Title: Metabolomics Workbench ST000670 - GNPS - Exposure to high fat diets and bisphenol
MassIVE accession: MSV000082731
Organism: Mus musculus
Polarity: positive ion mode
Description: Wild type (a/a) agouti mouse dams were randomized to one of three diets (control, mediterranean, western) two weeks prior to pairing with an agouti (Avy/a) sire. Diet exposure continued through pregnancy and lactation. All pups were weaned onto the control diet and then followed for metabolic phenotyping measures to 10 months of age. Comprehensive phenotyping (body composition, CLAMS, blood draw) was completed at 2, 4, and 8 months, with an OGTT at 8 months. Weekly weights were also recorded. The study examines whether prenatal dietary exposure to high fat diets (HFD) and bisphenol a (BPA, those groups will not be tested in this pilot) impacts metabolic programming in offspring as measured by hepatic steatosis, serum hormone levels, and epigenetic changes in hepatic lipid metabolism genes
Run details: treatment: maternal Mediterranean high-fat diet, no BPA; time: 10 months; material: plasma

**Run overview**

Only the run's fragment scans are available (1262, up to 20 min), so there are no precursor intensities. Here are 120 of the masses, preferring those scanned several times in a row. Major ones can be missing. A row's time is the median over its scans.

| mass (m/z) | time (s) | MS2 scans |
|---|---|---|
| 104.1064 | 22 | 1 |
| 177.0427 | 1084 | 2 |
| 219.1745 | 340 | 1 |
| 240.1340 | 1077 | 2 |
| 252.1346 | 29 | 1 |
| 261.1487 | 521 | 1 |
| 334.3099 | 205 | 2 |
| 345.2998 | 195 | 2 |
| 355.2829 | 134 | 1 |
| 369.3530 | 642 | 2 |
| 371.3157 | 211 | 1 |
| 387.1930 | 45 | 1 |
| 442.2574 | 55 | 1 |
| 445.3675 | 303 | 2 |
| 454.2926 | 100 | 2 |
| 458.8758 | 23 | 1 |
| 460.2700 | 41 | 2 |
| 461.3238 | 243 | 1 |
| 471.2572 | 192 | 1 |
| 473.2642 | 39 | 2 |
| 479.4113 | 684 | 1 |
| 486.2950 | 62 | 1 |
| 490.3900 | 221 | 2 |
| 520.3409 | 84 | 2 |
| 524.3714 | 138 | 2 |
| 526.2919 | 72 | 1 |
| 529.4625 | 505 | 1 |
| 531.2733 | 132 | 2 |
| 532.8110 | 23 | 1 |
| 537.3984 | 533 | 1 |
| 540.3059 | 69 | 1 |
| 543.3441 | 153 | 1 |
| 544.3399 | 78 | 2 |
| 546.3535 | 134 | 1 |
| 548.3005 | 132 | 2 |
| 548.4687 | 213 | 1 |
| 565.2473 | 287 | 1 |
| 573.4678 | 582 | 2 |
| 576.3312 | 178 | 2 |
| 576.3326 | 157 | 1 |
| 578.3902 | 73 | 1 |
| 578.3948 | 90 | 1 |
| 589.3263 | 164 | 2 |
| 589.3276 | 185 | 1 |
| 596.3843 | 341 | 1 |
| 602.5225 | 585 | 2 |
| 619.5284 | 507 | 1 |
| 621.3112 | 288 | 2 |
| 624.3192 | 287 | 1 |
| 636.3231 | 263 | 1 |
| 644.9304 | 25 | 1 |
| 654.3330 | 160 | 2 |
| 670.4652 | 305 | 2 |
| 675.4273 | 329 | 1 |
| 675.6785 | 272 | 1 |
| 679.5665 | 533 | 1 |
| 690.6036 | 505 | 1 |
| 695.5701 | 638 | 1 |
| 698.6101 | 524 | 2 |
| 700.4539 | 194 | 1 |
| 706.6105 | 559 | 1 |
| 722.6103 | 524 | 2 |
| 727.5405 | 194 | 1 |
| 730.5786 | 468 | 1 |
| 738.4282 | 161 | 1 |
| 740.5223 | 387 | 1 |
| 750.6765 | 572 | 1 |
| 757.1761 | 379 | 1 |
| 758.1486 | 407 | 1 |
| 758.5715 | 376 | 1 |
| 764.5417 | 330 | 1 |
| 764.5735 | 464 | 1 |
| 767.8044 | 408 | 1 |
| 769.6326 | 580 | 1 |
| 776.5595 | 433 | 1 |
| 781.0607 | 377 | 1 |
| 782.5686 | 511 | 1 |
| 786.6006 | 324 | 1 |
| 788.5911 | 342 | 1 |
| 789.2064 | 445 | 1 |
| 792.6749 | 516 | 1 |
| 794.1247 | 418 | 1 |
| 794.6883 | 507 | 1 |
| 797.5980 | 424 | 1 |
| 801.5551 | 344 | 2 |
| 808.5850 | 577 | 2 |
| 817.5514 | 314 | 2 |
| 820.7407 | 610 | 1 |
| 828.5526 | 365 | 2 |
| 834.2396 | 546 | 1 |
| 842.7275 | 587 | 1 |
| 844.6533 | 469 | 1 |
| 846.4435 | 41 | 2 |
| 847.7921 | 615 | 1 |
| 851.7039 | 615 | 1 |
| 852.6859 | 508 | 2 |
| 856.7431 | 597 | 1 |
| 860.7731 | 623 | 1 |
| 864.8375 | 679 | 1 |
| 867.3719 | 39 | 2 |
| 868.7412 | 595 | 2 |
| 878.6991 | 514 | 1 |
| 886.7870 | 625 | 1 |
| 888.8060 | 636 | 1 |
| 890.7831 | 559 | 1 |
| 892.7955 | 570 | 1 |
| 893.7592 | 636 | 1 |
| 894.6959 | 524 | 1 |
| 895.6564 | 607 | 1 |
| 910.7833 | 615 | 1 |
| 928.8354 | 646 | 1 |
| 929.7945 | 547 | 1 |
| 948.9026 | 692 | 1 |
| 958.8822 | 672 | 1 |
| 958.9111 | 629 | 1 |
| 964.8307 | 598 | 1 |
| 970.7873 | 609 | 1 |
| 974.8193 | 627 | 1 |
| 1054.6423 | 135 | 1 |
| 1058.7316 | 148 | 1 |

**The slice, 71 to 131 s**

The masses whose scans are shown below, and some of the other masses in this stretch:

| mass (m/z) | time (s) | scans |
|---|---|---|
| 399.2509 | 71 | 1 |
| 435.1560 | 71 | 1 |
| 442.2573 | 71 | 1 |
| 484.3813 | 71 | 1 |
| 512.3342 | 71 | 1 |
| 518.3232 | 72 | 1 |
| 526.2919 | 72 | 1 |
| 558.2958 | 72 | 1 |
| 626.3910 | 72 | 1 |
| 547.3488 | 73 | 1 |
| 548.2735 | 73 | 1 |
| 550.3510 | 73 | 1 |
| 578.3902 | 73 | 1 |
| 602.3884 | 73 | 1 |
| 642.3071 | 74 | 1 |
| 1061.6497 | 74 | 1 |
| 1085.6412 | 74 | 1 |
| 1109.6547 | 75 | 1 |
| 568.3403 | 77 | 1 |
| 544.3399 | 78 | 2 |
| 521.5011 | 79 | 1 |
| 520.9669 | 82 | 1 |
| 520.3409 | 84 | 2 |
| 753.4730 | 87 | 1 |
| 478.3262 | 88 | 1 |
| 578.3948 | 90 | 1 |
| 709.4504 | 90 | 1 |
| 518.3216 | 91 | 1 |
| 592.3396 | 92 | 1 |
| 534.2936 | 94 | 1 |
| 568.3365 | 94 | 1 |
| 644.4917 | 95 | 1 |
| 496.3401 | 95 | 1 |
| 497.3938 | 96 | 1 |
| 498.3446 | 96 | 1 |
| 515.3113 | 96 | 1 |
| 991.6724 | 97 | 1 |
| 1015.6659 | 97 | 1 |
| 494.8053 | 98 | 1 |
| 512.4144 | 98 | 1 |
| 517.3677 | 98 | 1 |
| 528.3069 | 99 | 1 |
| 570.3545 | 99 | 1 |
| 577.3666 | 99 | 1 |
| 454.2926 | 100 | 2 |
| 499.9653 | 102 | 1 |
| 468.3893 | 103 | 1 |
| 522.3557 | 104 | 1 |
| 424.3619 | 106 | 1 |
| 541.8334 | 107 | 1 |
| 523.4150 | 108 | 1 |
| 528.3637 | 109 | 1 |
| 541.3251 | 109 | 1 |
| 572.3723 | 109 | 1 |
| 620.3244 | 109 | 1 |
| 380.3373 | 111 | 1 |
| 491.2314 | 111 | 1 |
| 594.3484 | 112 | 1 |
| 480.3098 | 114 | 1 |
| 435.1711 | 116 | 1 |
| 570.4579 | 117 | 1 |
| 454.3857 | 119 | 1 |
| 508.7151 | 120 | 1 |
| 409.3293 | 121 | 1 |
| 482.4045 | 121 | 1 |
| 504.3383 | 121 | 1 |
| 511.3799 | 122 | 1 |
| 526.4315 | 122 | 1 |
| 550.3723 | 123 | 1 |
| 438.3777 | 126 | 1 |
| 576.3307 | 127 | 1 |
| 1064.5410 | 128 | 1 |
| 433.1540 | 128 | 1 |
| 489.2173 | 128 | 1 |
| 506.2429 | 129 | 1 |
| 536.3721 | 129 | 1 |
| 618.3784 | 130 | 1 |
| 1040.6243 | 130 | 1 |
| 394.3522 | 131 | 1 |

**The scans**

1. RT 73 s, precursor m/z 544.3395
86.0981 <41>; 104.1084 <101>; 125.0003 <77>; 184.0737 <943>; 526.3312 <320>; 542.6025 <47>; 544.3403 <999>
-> LPC 20:4, C28H50NO7P, [M+H]+; lysophosphatidylcholine by its class-specific fragments.
Annotated peaks:
  104.1084 C5H14NO+
  125.0003 C2H6O4P+
  184.0737 C5H15NO4P+
  526.3312 C28H49NO6P+
  544.3403 C28H51NO7P+ (precursor)

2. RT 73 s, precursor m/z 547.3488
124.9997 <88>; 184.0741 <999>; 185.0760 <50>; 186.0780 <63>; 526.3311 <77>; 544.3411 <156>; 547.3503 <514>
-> A weak lead: LPC 19:4, C27H48NO7P, [M+NH4]+. Confidence 0.53.
Annotated peaks:
  184.0741 C5H15NO4P+
  547.3503 C27H52N2O7P+ (precursor)

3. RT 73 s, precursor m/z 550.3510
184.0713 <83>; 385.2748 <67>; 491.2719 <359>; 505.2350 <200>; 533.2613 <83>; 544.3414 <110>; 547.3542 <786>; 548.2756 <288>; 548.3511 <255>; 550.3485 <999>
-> Ion formula C27H53NO8P+; adduct and structure open. A better scan would help confirm this. Some main peaks are unassigned, so the spectrum may be mixed.

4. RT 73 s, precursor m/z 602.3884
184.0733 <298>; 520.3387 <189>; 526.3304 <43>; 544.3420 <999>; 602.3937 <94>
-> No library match. Formula candidates: C38H52NO5+, score 0.09.

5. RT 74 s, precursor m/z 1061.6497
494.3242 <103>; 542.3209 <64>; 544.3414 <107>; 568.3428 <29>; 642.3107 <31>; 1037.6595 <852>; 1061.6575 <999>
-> Ion formula probably C52H100N2NaO14P2+. Another ion of the same compound would help confirm this. Confidence 0.59.

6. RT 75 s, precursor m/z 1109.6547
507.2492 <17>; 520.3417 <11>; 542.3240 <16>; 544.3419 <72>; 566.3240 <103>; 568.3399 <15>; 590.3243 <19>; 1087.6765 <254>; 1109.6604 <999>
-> Elutes with scan 1, and the two masses fit one molecule, C28H50NO7P, as [M+H]+ there and [2M+Na]+ here. The ion is then C56H100N2NaO14P2+.

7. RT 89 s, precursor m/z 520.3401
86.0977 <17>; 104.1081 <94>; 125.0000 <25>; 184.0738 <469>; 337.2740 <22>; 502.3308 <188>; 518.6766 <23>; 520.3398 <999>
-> Lipid: LPC 18:2 (C26H50NO7P, [M+H]+). The chain is known only by its carbons and double bonds.
Annotated peaks:
  104.1081 C5H14NO+
  125.0000 C2H6O4P+
  184.0738 C5H15NO4P+
  337.2740 C21H37O3+
  502.3308 C26H49NO6P+
  520.3398 C26H51NO7P+ (precursor)

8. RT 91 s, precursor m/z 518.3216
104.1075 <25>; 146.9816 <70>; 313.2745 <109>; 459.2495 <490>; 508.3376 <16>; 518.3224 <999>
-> A weak lead: LPC 16:0, C24H50NO7P, [M+Na]+. Confidence 0.63.
Annotated peaks:
  104.1075 C5H14NO+
  146.9816 C2H5NaO4P+
  313.2745 C19H37O3+
  459.2495 C21H41NaO7P+
  518.3224 C24H50NNaO7P+ (precursor)

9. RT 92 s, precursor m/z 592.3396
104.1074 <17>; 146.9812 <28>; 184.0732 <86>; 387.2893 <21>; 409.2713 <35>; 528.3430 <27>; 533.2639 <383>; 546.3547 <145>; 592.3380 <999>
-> A weak lead: LPC 22:5, C30H52NO7P, [M+Na]+. Confidence 0.63.
Annotated peaks:
  104.1074 C5H14NO+
  146.9812 C2H5NaO4P+
  533.2639 C27H43NaO7P+
  592.3380 C30H52NNaO7P+ (precursor)

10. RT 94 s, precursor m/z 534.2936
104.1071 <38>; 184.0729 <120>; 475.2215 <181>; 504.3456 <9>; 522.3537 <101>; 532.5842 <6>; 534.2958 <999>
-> Appears at about the same time as scan 8, and together they fit one molecule, C24H50NO7P, as [M+Na]+ there and [M+K]+ here. The ion is then C24H50KNO7P+.
Annotated peaks:
  104.1071 C5H14NO+
  475.2215 C21H41KO7P+
  534.2958 C24H50KNO7P+ (precursor)

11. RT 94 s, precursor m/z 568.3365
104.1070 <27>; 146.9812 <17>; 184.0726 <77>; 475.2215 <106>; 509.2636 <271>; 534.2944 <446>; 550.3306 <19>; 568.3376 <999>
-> A weak lead: LPC 20:3, C28H52NO7P, [M+Na]+. Confidence 0.69.
Annotated peaks:
  104.1070 C5H14NO+
  509.2636 C25H43NaO7P+
  550.3306 C28H50NNaO6P+
  568.3376 C28H52NNaO7P+ (precursor)

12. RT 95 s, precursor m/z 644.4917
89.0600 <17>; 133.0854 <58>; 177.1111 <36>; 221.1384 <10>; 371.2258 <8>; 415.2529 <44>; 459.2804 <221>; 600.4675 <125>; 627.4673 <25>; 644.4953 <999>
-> Ion C32H70NO11+, likely [M+NH4]+ of C32H66O11; structure open. Confidence 0.80.
Annotated peaks:
  89.0600 C4H9O2+
  133.0854 C6H13O3+
  177.1111 C8H17O4+
  221.1384 C10H21O5+
  415.2529 C18H39O10+
  459.2804 C20H43O11+
  627.4673 C32H67O11+
  644.4953 C32H70NO11+ (precursor)
Chance of each structure for C32H66O11 [M+NH4]+:
  CCCCCCCCCCCCOCCOCCOCCOCCOCCOCCOCCOCCOCCOCCO (49%)
  none of these (51%)

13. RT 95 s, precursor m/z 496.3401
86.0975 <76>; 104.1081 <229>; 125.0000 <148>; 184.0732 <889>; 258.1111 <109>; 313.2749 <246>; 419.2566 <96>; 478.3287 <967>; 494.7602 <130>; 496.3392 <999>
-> Appears at about the same time as scan 8, and the two masses fit one molecule, C24H50NO7P, as [M+Na]+ there and [M+H]+ here. Fragments are those of a lysophosphatidylcholine. Mass fits LPC 16:0, C24H50NO7P, as [M+H]+.
Annotated peaks:
  86.0975 C5H12N+
  104.1081 C5H14NO+
  125.0000 C2H6O4P+
  184.0732 C5H15NO4P+
  313.2749 C19H37O3+
  419.2566 C21H40O6P+
  478.3287 C24H49NO6P+
  496.3392 C24H51NO7P+ (precursor)

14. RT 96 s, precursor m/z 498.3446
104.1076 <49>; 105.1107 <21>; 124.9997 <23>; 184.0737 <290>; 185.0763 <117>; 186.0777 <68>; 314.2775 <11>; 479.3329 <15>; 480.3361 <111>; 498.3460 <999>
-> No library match. Formula: undetermined. Neutral losses: H2O to 480.3361. Small ions: 104.1076 C5H14NO+. Commonly read as 104.1076 (choline), though other structures fit.

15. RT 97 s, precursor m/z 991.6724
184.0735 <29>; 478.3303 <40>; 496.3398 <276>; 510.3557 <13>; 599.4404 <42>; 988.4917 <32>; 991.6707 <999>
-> Comes out with scan 13, and together they fit one molecule, C24H50NO7P, as [M+H]+ there and [2M+H]+ here. So this ion is probably C48H101N2O14P2+.
Annotated peaks:
  184.0735 C5H15NO4P+
  991.6707 C48H101N2O14P2+ (precursor)

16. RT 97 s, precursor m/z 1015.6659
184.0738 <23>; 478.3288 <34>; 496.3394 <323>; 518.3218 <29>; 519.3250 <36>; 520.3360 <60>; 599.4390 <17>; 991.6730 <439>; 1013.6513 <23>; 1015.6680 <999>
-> Ion formula probably C48H100N2NaO14P2+. The selected precursor is its M+2 isotope peak.

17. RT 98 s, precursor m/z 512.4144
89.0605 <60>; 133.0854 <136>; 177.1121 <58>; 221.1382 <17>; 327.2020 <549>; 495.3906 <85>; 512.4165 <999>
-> Ion C26H58NO8+, likely [M+NH4]+ of C26H54O8; structure open. Confidence 0.97.
Annotated peaks:
  89.0605 C4H9O2+
  133.0854 C6H13O3+
  177.1121 C8H17O4+
  327.2020 C14H31O8+
  495.3906 C26H55O8+
  512.4165 C26H58NO8+ (precursor)
Chance of each structure for C26H54O8 [M+NH4]+:
  Dodecylheptaglycol, CCCCCCCCCCCCOCCOCCOCCOCCOCCOCCOCCO (18%)
  CCCCCCCCCCC(C)OCCOCCOCCOCCOCCOCCOCCO (in silico) (7%)
  CCCCCCCC(CCCC)OCCOCCOCCOCCOCCOCCOCCO (6%)
  none of these (69%)

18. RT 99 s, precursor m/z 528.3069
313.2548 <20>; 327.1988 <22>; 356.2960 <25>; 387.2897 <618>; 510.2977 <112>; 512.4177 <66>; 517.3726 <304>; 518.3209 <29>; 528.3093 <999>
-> Fragments are those of a lysophosphatidylethanolamine. Mass fits LPE 22:5, C27H46NO7P, as [M+H]+.
Annotated peaks:
  356.2960 C24H38NO+
  387.2897 C25H39O3+
  510.2977 C27H45NO6P+
  528.3093 C27H47NO7P+ (precursor)

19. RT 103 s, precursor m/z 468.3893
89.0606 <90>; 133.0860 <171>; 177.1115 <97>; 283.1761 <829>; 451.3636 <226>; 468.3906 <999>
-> Ion C24H54NO7+, likely [M+NH4]+ of C24H50O7; structure open. Confidence 0.98.
Annotated peaks:
  283.1761 C12H27O7+
  451.3636 C24H51O7+
  468.3906 C24H54NO7+ (precursor)
Chance of each structure for C24H50O7 [M+NH4]+:
  Hexaethylene glycol monododecyl ether, CCCCCCCCCCCCOCCOCCOCCOCCOCCOCCO (45%)
  CCCCCCCCCCC(C)OCCOCCOCCOCCOCCOCCO (in silico) (4%)
  CCCCCCCC(CCCC)OCCOCCOCCOCCOCCOCCO (3%)
  none of these (48%)

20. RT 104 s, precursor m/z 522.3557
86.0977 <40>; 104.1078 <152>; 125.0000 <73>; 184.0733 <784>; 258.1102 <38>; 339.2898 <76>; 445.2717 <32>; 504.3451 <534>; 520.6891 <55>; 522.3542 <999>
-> Level 3: LPC 18:1 | C26H52NO7P | [M+H]+.
Annotated peaks:
  86.0977 C5H12N+
  104.1078 C5H14NO+
  125.0000 C2H6O4P+
  184.0733 C5H15NO4P+
  258.1102 C8H21NO6P+
  339.2898 C21H39O3+
  445.2717 C23H42O6P+
  504.3451 C26H51NO6P+
  522.3542 C26H53NO7P+ (precursor)

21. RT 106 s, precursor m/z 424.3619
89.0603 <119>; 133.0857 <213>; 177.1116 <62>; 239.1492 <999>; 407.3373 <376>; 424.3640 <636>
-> Likely Laureth-5, CCCCCCCCCCCCOCCOCCOCCOCCOCCO or a close isomer (C22H46O6, [M+NH4]+). Confidence 0.78. Class: Organooxygen compounds.
Annotated peaks:
  239.1492 C10H23O6+
  407.3373 C22H47O6+
  424.3640 C22H50NO6+ (precursor)

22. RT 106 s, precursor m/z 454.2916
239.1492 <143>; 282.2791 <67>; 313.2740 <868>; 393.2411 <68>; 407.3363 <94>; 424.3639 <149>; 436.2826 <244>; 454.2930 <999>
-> LPE 16:0, C21H44NO7P, [M+H]+; lysophosphatidylethanolamine by its class-specific fragments.
Annotated peaks:
  282.2791 C18H36NO+
  313.2740 C19H37O3+
  393.2411 C19H38O6P+
  436.2826 C21H43NO6P+
  454.2930 C21H45NO7P+ (precursor)

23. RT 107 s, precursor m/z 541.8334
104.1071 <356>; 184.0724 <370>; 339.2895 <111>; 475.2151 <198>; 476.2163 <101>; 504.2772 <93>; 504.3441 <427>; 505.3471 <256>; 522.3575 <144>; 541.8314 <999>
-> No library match. Formula: undetermined. Small ions: 104.1071 C5H14NO+. Commonly read as 104.1071 (choline), though other structures fit.

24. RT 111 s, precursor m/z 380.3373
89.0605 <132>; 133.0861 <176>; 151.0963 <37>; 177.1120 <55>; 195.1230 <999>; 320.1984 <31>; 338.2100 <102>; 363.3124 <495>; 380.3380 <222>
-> Likely 3,6,9,12-Tetraoxatetracosan-1-ol, CCCCCCCCCCCCOCCOCCOCCOCCO or a close isomer (C20H42O5, [M+NH4]+). Confidence 0.79.
Annotated peaks:
  195.1230 C8H19O5+
  363.3124 C20H43O5+
  380.3380 C20H46NO5+ (precursor)

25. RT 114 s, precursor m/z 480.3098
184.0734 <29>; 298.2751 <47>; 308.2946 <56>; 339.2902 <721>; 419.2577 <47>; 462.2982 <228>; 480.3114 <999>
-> Level 3: LPE 18:1 | C23H46NO7P | [M+H]+.
Annotated peaks:
  298.2751 C18H36NO2+
  308.2946 C20H38NO+
  339.2902 C21H39O3+
  419.2577 C21H40O6P+
  462.2982 C23H45NO6P+
  480.3114 C23H47NO7P+ (precursor)

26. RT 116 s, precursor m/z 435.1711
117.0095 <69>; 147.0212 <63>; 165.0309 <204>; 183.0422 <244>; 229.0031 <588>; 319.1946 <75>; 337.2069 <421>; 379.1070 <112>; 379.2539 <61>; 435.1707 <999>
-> Ion C19H33O7P2+, likely [M+H]+ of C19H32O7P2; structure open. A better scan would help confirm this. Confidence 0.76.
Annotated peaks:
  147.0212 C5H8O3P+
  165.0309 C5H10O4P+
  229.0031 C5H11O6P2+
  379.1070 C15H25O7P2+
  435.1707 C19H33O7P2+ (precursor)
Chance of each structure for C19H32O7P2 [M+H]+:
  CC(C)(C)c1ccc(OP2OCC(CO)(COP(O)O)CO2)c(C(C)(C)C)c1 (in silico) (13%)
  none of these (87%)

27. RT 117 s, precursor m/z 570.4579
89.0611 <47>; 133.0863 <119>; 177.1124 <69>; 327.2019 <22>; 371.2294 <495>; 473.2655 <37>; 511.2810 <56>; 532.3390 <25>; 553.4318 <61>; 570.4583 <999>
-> Ion C29H64NO9+, likely [M+NH4]+ of C29H60O9; structure open. Confidence 0.96.
Annotated peaks:
  89.0611 C4H9O2+
  133.0863 C6H13O3+
  177.1124 C8H17O4+
  327.2019 C14H31O8+
  371.2294 C16H35O9+
  553.4318 C29H61O9+
  570.4583 C29H64NO9+ (precursor)
Chance of each structure for C29H60O9 [M+NH4]+:
  CCCCCCCCCCCC(C)OCCOCCOCCOCCOCCOCCOCCOCCO (23%)
  CCCCCCCCCCCCCOCCOCCOCCOCCOCCOCCOCCOCCO (6%)
  CCCCCCC(CCCCCC)OCCOCCOCCOCCOCCOCCOCCOCCO (in silico) (3%)
  none of these (68%)

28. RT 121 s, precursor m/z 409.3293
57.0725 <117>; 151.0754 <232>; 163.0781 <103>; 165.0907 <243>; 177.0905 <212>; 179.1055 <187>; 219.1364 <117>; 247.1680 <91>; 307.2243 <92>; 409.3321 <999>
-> Ion formula probably C25H45O4+. A better scan would help confirm this.

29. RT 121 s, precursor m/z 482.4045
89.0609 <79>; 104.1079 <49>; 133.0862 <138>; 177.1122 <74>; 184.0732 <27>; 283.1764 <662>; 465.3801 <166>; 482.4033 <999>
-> Ion C25H56NO7+, likely [M+NH4]+ of C25H52O7; structure open. Confidence 0.94. Class: Organooxygen compounds.
Annotated peaks:
  283.1764 C12H27O7+
  465.3801 C25H53O7+
  482.4033 C25H56NO7+ (precursor)
Chance of each structure for C25H52O7 [M+NH4]+:
  CCCCCCCCCCCCCOCCOCCOCCOCCOCCOCCO (22%)
  CCCCCCCCCCCC(C)OCCOCCOCCOCCOCCOCCO (in silico) (10%)
  none of these (68%)

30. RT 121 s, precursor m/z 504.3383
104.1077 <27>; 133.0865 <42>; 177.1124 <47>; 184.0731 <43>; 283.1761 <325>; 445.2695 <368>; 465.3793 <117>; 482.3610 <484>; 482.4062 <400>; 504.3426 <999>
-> Ion formula probably C24H52NNaO6P+.

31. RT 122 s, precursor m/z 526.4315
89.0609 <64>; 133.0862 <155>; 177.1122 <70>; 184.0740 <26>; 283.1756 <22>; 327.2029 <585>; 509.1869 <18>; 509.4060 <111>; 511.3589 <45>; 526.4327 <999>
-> Ion C27H60NO8+, likely [M+NH4]+ of C27H56O8; structure open. Confidence 0.92. Class: Organooxygen compounds.
Annotated peaks:
  327.2029 C14H31O8+
  509.4060 C27H57O8+
  526.4327 C27H60NO8+ (precursor)

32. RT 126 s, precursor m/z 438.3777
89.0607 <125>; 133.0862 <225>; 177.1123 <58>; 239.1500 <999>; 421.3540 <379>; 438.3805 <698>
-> Ion C23H52NO6+, likely [M+NH4]+ of C23H48O6; structure open. Confidence 0.98. Class: Organooxygen compounds.
Annotated peaks:
  239.1500 C10H23O6+
  421.3540 C23H49O6+
  438.3805 C23H52NO6+ (precursor)
Chance of each structure for C23H48O6 [M+NH4]+:
  2-[2-[2-[2-(2-tridecoxyethoxy)ethoxy]ethoxy]ethoxy]ethanol, CCCCCCCCCCCCCOCCOCCOCCOCCOCCO (20%)
  CCCCCCCCCCCC(C)OCCOCCOCCOCCOCCO (in silico) (8%)
  CC(C)CC(C)CCCC(C)CCOCCOCCOCCOCCOCCO (3%)
  none of these (69%)

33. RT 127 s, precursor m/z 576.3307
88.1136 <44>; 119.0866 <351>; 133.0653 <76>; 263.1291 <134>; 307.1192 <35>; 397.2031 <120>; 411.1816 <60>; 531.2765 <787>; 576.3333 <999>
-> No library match. Formula candidates: C28H51NO9P+, score 0.22. Small ions: 119.0866 C9H11+, 88.1136 C5H14N+.

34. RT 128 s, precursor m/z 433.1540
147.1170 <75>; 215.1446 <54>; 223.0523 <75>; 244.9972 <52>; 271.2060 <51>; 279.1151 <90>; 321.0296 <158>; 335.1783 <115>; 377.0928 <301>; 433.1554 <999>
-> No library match. Formula candidates: C21H26N2O6P+, score 0.17. Neutral losses: C4H8 to 377.0928, H3PO4 to 335.1783. Small ions: 147.1170 C11H15+.

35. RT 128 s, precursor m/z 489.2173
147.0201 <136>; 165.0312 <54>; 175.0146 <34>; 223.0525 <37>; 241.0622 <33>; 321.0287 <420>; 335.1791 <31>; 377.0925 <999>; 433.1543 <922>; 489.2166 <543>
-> Ion formula probably C23H39O7P2+. Another ion of the same compound would help confirm this. Confidence 0.80.
Annotated peaks:
  147.0201 C5H8O3P+
  165.0312 C5H10O4P+
  321.0287 C11H15O7P2+
  377.0925 C15H23O7P2+
  433.1543 C19H31O7P2+
  489.2166 C23H39O7P2+ (precursor)

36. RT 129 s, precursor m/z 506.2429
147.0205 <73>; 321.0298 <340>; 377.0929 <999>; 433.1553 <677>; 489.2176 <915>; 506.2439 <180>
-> Ion C23H42NO7P2+, likely [M+NH4]+ of C23H38O7P2; structure open. Confidence 0.81.
Annotated peaks:
  147.0205 C5H8O3P+
  321.0298 C11H15O7P2+
  377.0929 C15H23O7P2+
  433.1553 C19H31O7P2+
  489.2176 C23H39O7P2+
  506.2439 C23H42NO7P2+ (precursor)
Chance of each structure for C23H38O7P2 [M+NH4]+:
  CC(C)(C)c1cc(C(C)(C)C)c(OP2OCC3(CO2)COP(=O)(O)OC3)c(C(C)(C)C)c1 (in silico) (18%)
  none of these (82%)

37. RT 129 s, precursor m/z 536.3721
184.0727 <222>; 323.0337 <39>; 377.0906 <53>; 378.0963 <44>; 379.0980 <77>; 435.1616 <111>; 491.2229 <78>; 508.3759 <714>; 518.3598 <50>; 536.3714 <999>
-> Level 3: LPC 19:1 | C27H54NO7P | [M+H]+.
Annotated peaks:
  184.0727 C5H15NO4P+
  508.3759 C26H55NO6P+
  518.3598 C27H53NO6P+
  536.3714 C27H55NO7P+ (precursor)

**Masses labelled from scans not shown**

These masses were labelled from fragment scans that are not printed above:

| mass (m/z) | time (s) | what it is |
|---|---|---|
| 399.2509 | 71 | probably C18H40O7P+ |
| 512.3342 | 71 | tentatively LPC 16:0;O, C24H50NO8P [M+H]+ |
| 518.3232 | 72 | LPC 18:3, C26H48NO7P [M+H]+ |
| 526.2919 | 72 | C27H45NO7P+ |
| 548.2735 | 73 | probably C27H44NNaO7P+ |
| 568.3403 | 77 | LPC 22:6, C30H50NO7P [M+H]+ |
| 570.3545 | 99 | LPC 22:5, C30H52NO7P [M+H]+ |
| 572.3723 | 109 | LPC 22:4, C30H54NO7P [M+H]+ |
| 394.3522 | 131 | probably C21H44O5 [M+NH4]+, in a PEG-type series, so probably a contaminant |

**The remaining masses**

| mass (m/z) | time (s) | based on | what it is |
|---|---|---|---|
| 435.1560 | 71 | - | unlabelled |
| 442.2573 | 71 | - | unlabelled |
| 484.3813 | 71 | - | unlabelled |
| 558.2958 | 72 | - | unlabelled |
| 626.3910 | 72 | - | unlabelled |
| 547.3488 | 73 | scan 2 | tentatively LPC 19:4, C27H48NO7P [M+NH4]+ |
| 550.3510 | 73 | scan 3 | probably C27H53NO8P+ (the spectrum may be mixed) |
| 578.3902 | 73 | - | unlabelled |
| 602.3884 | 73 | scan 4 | unlabelled |
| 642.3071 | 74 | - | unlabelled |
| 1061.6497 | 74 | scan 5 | tentatively C52H100N2NaO14P2+ |
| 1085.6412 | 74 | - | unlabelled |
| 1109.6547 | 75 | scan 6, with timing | probably [2M+Na]+ of the molecule that gives 544.3399 (LPC 20:4) |
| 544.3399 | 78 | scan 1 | LPC 20:4, C28H50NO7P [M+H]+ |
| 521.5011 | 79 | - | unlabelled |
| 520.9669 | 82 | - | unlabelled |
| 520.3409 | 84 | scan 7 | LPC 18:2, C26H50NO7P [M+H]+ |
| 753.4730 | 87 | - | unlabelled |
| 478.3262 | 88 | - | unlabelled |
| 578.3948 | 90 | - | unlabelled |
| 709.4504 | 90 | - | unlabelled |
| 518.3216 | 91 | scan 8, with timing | probably [M+Na]+ of the molecule that gives 496.3401 (LPC 16:0) |
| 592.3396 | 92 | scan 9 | tentatively LPC 22:5, C30H52NO7P [M+Na]+ |
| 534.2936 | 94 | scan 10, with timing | probably [M+K]+ of the molecule that gives 496.3401 (LPC 16:0) |
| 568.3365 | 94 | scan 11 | tentatively LPC 20:3, C28H52NO7P [M+Na]+ |
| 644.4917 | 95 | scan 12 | probably C32H66O11 [M+NH4]+ |
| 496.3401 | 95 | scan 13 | LPC 16:0, C24H50NO7P [M+H]+ |
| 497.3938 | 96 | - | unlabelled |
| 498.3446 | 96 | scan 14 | unlabelled |
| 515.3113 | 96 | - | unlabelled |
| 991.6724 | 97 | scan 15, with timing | probably [2M+H]+ of the molecule that gives 496.3401 (LPC 16:0) |
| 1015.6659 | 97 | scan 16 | perhaps an isotope peak of C48H100N2NaO14P2+ |
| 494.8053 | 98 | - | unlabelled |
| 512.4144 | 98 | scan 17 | probably C26H54O8 [M+NH4]+ |
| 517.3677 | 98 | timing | probably [M+Na]+ of the molecule that gives 512.4144 (C26H54O8) |
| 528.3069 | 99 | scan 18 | LPE 22:5, C27H46NO7P [M+H]+ |
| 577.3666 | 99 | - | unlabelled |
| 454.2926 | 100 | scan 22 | LPE 16:0, C21H44NO7P [M+H]+ |
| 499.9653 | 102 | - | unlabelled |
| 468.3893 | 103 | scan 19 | probably C24H50O7 [M+NH4]+ |
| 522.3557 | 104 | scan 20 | LPC 18:1, C26H52NO7P [M+H]+ |
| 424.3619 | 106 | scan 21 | likely Laureth-5 or an isomer, C22H46O6 [M+NH4]+, usually a lab contaminant |
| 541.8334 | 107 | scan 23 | unlabelled |
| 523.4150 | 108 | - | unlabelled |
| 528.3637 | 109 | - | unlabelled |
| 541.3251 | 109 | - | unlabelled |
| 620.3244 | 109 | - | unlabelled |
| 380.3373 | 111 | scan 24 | likely 3,6,9,12-Tetraoxatetracosan-1-ol or an isomer, C20H42O5 [M+NH4]+, usually a lab contaminant |
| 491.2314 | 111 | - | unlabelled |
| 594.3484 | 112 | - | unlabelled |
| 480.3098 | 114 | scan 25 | LPE 18:1, C23H46NO7P [M+H]+ |
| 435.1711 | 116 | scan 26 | probably C19H32O7P2 [M+H]+ |
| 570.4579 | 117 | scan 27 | probably C29H60O9 [M+NH4]+, in a PEG-type series, so probably a contaminant |
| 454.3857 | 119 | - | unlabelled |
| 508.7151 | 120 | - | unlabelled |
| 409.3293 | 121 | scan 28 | tentatively C25H45O4+ |
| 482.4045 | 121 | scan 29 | probably C25H52O7 [M+NH4]+, in a PEG-type series, so probably a contaminant |
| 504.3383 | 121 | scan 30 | tentatively C24H52NNaO6P+ |
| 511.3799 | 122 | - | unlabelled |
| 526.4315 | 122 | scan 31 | probably C27H56O8 [M+NH4]+, in a PEG-type series, so probably a contaminant |
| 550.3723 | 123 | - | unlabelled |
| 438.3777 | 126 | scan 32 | probably C23H48O6 [M+NH4]+, in a PEG-type series, so probably a contaminant |
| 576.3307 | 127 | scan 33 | unlabelled |
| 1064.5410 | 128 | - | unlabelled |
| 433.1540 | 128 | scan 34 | unlabelled |
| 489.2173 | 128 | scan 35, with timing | probably [M+H]+ of the molecule that gives 506.2429 (C23H38O7P2) |
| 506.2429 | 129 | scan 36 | probably C23H38O7P2 [M+NH4]+ |
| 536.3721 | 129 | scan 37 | LPC 19:1, C27H54NO7P [M+H]+ |
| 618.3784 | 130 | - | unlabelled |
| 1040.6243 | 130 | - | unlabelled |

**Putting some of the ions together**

- At 78 s, 2 masses probably come from one molecule, LPC 20:4 (C28H50NO7P): 544.3399 [M+H]+ and 1109.6547 [2M+Na]+.
- At 95 s, 4 masses probably come from one molecule, LPC 16:0 (C24H50NO7P): 496.3401 [M+H]+, 518.3216 [M+Na]+, 534.2936 [M+K]+ and 991.6724 [2M+H]+.
- At 98 s, 2 masses probably come from one molecule, C26H54O8: 512.4144 [M+NH4]+ and 517.3677 [M+Na]+.
- At 129 s, 2 masses probably come from one molecule, C23H38O7P2: 506.2429 [M+NH4]+ and 489.2173 [M+H]+.